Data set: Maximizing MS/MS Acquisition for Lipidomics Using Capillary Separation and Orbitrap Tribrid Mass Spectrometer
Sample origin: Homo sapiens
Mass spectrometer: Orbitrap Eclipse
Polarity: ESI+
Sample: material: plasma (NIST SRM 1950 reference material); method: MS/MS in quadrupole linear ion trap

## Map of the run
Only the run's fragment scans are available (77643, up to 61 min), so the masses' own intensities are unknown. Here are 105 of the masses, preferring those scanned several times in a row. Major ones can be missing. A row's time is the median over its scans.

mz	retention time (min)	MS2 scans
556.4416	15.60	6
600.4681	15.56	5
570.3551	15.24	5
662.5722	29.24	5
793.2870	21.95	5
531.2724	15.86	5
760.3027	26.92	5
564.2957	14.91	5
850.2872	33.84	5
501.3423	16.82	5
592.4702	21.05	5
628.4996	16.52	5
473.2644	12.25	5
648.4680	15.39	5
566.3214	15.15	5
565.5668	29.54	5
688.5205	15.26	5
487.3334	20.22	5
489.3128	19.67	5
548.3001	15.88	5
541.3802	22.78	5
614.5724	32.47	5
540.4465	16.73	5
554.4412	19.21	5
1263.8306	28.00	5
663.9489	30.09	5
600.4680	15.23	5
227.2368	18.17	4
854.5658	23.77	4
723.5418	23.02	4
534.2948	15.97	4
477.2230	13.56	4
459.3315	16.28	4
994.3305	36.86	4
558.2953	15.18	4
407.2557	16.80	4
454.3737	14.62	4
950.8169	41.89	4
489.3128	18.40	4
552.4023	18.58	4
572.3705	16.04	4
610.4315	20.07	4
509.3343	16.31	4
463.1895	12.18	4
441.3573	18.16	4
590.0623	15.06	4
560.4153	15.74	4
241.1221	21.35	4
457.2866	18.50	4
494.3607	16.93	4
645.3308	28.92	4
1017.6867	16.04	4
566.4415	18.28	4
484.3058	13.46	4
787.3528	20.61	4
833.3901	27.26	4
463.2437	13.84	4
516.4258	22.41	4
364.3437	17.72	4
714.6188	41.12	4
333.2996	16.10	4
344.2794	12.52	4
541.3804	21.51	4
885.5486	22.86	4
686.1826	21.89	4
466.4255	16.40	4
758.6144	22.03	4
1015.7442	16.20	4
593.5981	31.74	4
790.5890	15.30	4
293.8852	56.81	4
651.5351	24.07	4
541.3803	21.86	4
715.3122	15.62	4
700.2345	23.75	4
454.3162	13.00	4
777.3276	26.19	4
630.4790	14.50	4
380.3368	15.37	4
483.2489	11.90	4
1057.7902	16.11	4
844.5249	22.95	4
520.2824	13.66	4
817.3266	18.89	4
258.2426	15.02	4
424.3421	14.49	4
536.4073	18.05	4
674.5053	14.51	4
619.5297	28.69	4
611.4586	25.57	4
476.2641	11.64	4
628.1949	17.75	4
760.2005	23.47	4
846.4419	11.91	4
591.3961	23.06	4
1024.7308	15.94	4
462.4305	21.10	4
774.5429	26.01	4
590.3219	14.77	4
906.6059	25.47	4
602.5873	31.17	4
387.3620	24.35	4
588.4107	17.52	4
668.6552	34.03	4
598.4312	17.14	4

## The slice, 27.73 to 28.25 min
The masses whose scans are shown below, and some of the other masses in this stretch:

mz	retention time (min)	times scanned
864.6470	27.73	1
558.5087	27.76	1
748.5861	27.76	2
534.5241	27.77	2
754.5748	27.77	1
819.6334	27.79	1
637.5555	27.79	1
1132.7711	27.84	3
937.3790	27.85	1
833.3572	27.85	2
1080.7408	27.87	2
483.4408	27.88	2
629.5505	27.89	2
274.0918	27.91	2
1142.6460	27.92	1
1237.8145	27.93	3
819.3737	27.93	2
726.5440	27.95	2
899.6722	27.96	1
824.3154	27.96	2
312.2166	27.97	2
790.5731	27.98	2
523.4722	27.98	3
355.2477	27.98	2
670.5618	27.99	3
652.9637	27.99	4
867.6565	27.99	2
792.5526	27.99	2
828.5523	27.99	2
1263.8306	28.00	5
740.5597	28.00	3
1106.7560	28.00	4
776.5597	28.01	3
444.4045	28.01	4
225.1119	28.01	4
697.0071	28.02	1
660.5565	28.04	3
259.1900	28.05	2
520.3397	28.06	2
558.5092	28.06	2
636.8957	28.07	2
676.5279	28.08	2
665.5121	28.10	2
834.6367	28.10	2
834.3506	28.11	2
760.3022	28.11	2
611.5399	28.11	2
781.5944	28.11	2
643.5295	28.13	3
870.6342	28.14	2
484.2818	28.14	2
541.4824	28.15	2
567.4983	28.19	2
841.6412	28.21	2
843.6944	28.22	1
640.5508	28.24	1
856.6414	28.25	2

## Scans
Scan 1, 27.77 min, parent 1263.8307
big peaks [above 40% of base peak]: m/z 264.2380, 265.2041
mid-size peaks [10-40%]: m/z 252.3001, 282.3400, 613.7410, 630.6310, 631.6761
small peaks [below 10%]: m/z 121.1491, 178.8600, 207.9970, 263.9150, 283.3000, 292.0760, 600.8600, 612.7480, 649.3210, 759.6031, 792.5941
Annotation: Best ion formula, uncertain: C65H119N2O21+. This scan alone may not settle the call. Much of the strong signal is not assigned to this ion.

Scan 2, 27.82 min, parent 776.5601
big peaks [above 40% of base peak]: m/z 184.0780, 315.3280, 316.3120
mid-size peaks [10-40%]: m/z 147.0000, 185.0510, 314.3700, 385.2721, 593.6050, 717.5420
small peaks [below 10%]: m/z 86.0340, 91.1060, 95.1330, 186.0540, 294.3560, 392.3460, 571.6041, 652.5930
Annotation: Best ion formula, uncertain: C45H79NO7P+.

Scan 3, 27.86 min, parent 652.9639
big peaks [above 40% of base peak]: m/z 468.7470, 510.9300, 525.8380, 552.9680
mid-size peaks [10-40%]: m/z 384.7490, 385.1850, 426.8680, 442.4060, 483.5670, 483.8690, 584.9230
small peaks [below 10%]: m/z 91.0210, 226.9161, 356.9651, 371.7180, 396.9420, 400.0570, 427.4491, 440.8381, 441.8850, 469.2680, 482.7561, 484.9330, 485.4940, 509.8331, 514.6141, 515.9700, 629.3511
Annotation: Likely inorganic or metal-containing ion. (p = 0.65)

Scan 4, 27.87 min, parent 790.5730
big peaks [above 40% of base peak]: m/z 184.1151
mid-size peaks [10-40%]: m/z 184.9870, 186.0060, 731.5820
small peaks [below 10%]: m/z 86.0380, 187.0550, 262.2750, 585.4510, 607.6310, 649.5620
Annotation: Best ion formula, uncertain: C44H82NNaO7P+. Another ion of the same compound would help confirm this. Much of the strong signal is not assigned to this ion.

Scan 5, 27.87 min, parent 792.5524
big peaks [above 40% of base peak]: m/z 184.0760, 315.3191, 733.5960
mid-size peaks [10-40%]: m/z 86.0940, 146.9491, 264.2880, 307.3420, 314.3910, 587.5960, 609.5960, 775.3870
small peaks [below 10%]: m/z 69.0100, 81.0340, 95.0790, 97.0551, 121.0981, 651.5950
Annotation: Best ion formula, uncertain: C45H79NO8P+.

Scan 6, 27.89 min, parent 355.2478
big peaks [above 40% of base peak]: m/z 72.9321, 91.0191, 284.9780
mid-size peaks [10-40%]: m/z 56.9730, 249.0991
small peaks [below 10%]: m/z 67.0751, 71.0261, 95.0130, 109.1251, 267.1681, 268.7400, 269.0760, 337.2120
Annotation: Best ion formula, uncertain: C20H35O5+. Another ion of the same compound would help confirm this. Much of the strong signal is not assigned to this ion.

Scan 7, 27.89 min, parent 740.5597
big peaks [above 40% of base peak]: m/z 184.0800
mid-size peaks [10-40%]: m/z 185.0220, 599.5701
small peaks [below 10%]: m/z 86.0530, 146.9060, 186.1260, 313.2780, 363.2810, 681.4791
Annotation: Best ion formula, uncertain: C42H79NO7P+. This scan alone may not settle the call.

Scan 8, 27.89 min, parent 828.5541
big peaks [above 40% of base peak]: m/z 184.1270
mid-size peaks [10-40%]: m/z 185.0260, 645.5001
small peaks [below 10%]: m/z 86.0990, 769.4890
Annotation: Best ion formula, uncertain: C48H79NO8P+. This scan alone may not settle the call. Much of the strong signal is not assigned to this ion.

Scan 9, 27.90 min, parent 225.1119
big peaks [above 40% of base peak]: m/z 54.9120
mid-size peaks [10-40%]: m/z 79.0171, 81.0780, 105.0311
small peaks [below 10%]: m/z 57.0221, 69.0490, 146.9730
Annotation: Composition C12H17O4+; not identified further. This scan alone may not settle the call. Much of the strong signal is not assigned to this ion.

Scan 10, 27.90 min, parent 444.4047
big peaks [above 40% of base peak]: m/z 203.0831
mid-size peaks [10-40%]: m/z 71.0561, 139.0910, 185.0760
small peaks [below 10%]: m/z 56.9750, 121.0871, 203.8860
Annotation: Composition C26H54NO4+; not identified further. This scan alone may not settle the call. Much of the strong signal is not assigned to this ion.

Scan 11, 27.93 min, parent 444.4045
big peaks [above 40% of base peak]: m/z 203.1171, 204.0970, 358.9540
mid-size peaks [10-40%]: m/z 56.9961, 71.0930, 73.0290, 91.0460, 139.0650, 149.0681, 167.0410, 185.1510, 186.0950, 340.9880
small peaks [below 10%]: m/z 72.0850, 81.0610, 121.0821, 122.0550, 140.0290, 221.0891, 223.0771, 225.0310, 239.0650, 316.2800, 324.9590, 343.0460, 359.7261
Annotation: Best ion formula, uncertain: C26H54NO4+. Much of the strong signal is not assigned to this ion.

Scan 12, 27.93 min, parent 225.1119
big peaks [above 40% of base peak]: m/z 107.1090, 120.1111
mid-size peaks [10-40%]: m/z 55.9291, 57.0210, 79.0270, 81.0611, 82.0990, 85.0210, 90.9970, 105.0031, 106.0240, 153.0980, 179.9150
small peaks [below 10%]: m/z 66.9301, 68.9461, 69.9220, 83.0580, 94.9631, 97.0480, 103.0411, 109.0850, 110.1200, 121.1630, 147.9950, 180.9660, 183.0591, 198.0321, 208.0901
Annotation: Composition C12H17O4+; not identified further. This scan alone may not settle the call. Much of the strong signal is not assigned to this ion.

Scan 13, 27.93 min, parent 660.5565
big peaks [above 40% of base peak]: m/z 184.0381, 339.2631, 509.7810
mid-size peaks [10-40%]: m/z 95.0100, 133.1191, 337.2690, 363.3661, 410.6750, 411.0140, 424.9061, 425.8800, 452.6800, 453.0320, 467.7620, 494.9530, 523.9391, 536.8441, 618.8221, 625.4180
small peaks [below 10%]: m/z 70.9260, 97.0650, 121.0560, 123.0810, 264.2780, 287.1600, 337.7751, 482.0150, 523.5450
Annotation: Best ion formula, uncertain: C41H74NO5+. Much of the strong signal is not assigned to this ion.

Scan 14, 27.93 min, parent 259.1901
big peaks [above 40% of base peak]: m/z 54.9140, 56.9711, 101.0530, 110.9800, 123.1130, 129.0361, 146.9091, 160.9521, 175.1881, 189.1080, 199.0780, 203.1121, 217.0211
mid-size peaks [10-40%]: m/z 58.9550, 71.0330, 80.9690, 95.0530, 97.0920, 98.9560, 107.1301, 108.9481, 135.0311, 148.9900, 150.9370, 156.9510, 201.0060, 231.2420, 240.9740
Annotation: No confident match or formula.

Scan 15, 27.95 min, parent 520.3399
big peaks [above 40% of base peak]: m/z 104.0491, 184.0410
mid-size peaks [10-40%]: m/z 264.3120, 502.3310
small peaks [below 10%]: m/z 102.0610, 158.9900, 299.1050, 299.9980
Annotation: Composition C26H51NO7P+; not identified further. This scan alone may not settle the call.

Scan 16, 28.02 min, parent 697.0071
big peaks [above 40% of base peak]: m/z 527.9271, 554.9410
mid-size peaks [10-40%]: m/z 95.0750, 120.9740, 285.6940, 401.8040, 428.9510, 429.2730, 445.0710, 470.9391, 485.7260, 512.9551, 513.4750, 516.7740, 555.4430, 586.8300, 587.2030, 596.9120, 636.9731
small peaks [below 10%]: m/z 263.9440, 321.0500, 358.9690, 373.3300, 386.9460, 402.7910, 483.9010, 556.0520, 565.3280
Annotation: Likely inorganic or metal-containing ion. (p = 0.65)

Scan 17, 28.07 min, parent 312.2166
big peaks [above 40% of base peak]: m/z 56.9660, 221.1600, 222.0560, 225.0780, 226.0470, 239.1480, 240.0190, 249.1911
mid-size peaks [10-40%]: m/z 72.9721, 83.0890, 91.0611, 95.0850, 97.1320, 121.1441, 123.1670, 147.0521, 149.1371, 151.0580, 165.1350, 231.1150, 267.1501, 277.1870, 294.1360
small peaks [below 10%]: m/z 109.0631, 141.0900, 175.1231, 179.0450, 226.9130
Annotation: Best ion formula, uncertain: C17H30NO4+. Another ion of the same compound would help confirm this. Much of the strong signal is not assigned to this ion.

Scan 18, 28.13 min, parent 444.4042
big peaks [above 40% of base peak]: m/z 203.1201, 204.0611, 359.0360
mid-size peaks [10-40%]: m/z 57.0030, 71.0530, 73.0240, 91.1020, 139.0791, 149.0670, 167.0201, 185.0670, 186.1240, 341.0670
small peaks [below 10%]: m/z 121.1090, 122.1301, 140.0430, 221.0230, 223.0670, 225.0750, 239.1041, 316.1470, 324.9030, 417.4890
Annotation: Best ion formula, uncertain: C26H54NO4+. Much of the strong signal is not assigned to this ion.

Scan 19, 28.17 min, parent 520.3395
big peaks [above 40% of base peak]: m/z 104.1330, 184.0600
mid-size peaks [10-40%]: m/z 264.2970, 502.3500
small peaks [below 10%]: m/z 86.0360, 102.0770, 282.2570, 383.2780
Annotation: C26H51NO7P+; most likely C26H50NO7P as [M+H]+. No structure assigned. This scan alone may not settle the call. (p = 0.78).
Peak formulas, by exact mass: 184.0600 = C8H10NO4+

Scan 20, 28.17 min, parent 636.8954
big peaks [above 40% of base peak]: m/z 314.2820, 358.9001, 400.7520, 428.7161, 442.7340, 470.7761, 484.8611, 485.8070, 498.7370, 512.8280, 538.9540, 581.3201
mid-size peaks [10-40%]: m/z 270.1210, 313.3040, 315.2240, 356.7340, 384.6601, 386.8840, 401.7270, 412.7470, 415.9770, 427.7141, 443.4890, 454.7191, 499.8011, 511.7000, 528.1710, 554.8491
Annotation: Likely inorganic or metal-containing ion. (p = 0.65)

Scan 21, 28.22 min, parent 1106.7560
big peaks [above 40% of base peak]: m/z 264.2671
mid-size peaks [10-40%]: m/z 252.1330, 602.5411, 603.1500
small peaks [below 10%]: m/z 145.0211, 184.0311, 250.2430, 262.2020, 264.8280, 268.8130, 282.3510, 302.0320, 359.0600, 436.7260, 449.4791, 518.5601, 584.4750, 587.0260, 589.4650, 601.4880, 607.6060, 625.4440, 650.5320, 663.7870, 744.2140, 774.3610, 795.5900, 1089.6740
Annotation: Best ion formula, uncertain: C58H108NO18+. (p = 0.57).
Peak formulas, by exact mass: 264.2671 = C18H34N+ | 359.0600 = C14H15O11+ | 650.5320 = C39H72NO6+

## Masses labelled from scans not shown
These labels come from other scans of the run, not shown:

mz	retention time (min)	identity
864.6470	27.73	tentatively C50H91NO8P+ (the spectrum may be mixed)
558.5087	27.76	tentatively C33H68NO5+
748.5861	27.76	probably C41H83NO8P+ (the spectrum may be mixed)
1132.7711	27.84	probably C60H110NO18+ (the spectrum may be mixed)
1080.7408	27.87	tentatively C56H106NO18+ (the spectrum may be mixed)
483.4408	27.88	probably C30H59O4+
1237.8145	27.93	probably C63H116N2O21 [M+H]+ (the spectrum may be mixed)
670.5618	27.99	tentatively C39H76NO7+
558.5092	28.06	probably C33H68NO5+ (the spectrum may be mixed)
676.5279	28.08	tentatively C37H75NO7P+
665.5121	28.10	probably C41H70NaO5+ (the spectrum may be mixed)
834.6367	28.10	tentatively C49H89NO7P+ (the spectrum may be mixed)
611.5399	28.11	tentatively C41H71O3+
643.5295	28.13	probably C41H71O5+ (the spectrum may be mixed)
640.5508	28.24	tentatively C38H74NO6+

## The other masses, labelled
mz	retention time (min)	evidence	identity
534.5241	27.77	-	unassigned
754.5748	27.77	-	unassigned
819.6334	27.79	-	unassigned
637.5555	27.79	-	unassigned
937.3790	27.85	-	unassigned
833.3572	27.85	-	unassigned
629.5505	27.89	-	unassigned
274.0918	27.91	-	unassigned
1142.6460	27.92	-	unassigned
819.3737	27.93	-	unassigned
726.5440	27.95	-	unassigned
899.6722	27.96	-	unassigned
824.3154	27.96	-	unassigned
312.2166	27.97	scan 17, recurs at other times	tentatively C17H30NO4+ (the spectrum may be mixed) (perhaps background, or a peak's tail)
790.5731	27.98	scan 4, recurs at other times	tentatively C44H82NNaO7P+ (the spectrum may be mixed) (perhaps background, or a peak's tail)
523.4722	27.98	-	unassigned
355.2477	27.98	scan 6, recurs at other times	tentatively C20H35O5+ (the spectrum may be mixed) (perhaps background, or a peak's tail)
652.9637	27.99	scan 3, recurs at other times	probably an inorganic or metal-containing ion (perhaps background, or a peak's tail)
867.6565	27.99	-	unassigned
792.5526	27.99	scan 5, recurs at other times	tentatively C45H79NO8P+ (perhaps background, or a peak's tail)
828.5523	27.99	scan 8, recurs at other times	tentatively C48H79NO8P+ (the spectrum may be mixed) (perhaps background, or a peak's tail)
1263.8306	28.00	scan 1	tentatively C65H119N2O21+ (the spectrum may be mixed)
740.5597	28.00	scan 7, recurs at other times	tentatively C42H79NO7P+ (perhaps background, or a peak's tail)
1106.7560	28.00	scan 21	tentatively C58H108NO18+
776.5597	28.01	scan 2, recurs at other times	tentatively C45H79NO7P+ (perhaps background, or a peak's tail)
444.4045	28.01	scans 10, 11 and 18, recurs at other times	probably C26H54NO4+ (the spectrum may be mixed) (perhaps background, or a peak's tail)
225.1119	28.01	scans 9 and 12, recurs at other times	probably C12H17O4+ (the spectrum may be mixed) (perhaps background, or a peak's tail)
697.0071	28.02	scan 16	probably an inorganic or metal-containing ion
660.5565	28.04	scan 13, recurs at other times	tentatively C41H74NO5+ (the spectrum may be mixed) (perhaps background, or a peak's tail)
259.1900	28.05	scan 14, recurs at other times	unassigned (perhaps background, or a peak's tail)
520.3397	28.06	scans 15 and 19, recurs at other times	probably C26H50NO7P [M+H]+ (perhaps background, or a peak's tail)
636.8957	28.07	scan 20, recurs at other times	probably an inorganic or metal-containing ion (perhaps background, or a peak's tail)
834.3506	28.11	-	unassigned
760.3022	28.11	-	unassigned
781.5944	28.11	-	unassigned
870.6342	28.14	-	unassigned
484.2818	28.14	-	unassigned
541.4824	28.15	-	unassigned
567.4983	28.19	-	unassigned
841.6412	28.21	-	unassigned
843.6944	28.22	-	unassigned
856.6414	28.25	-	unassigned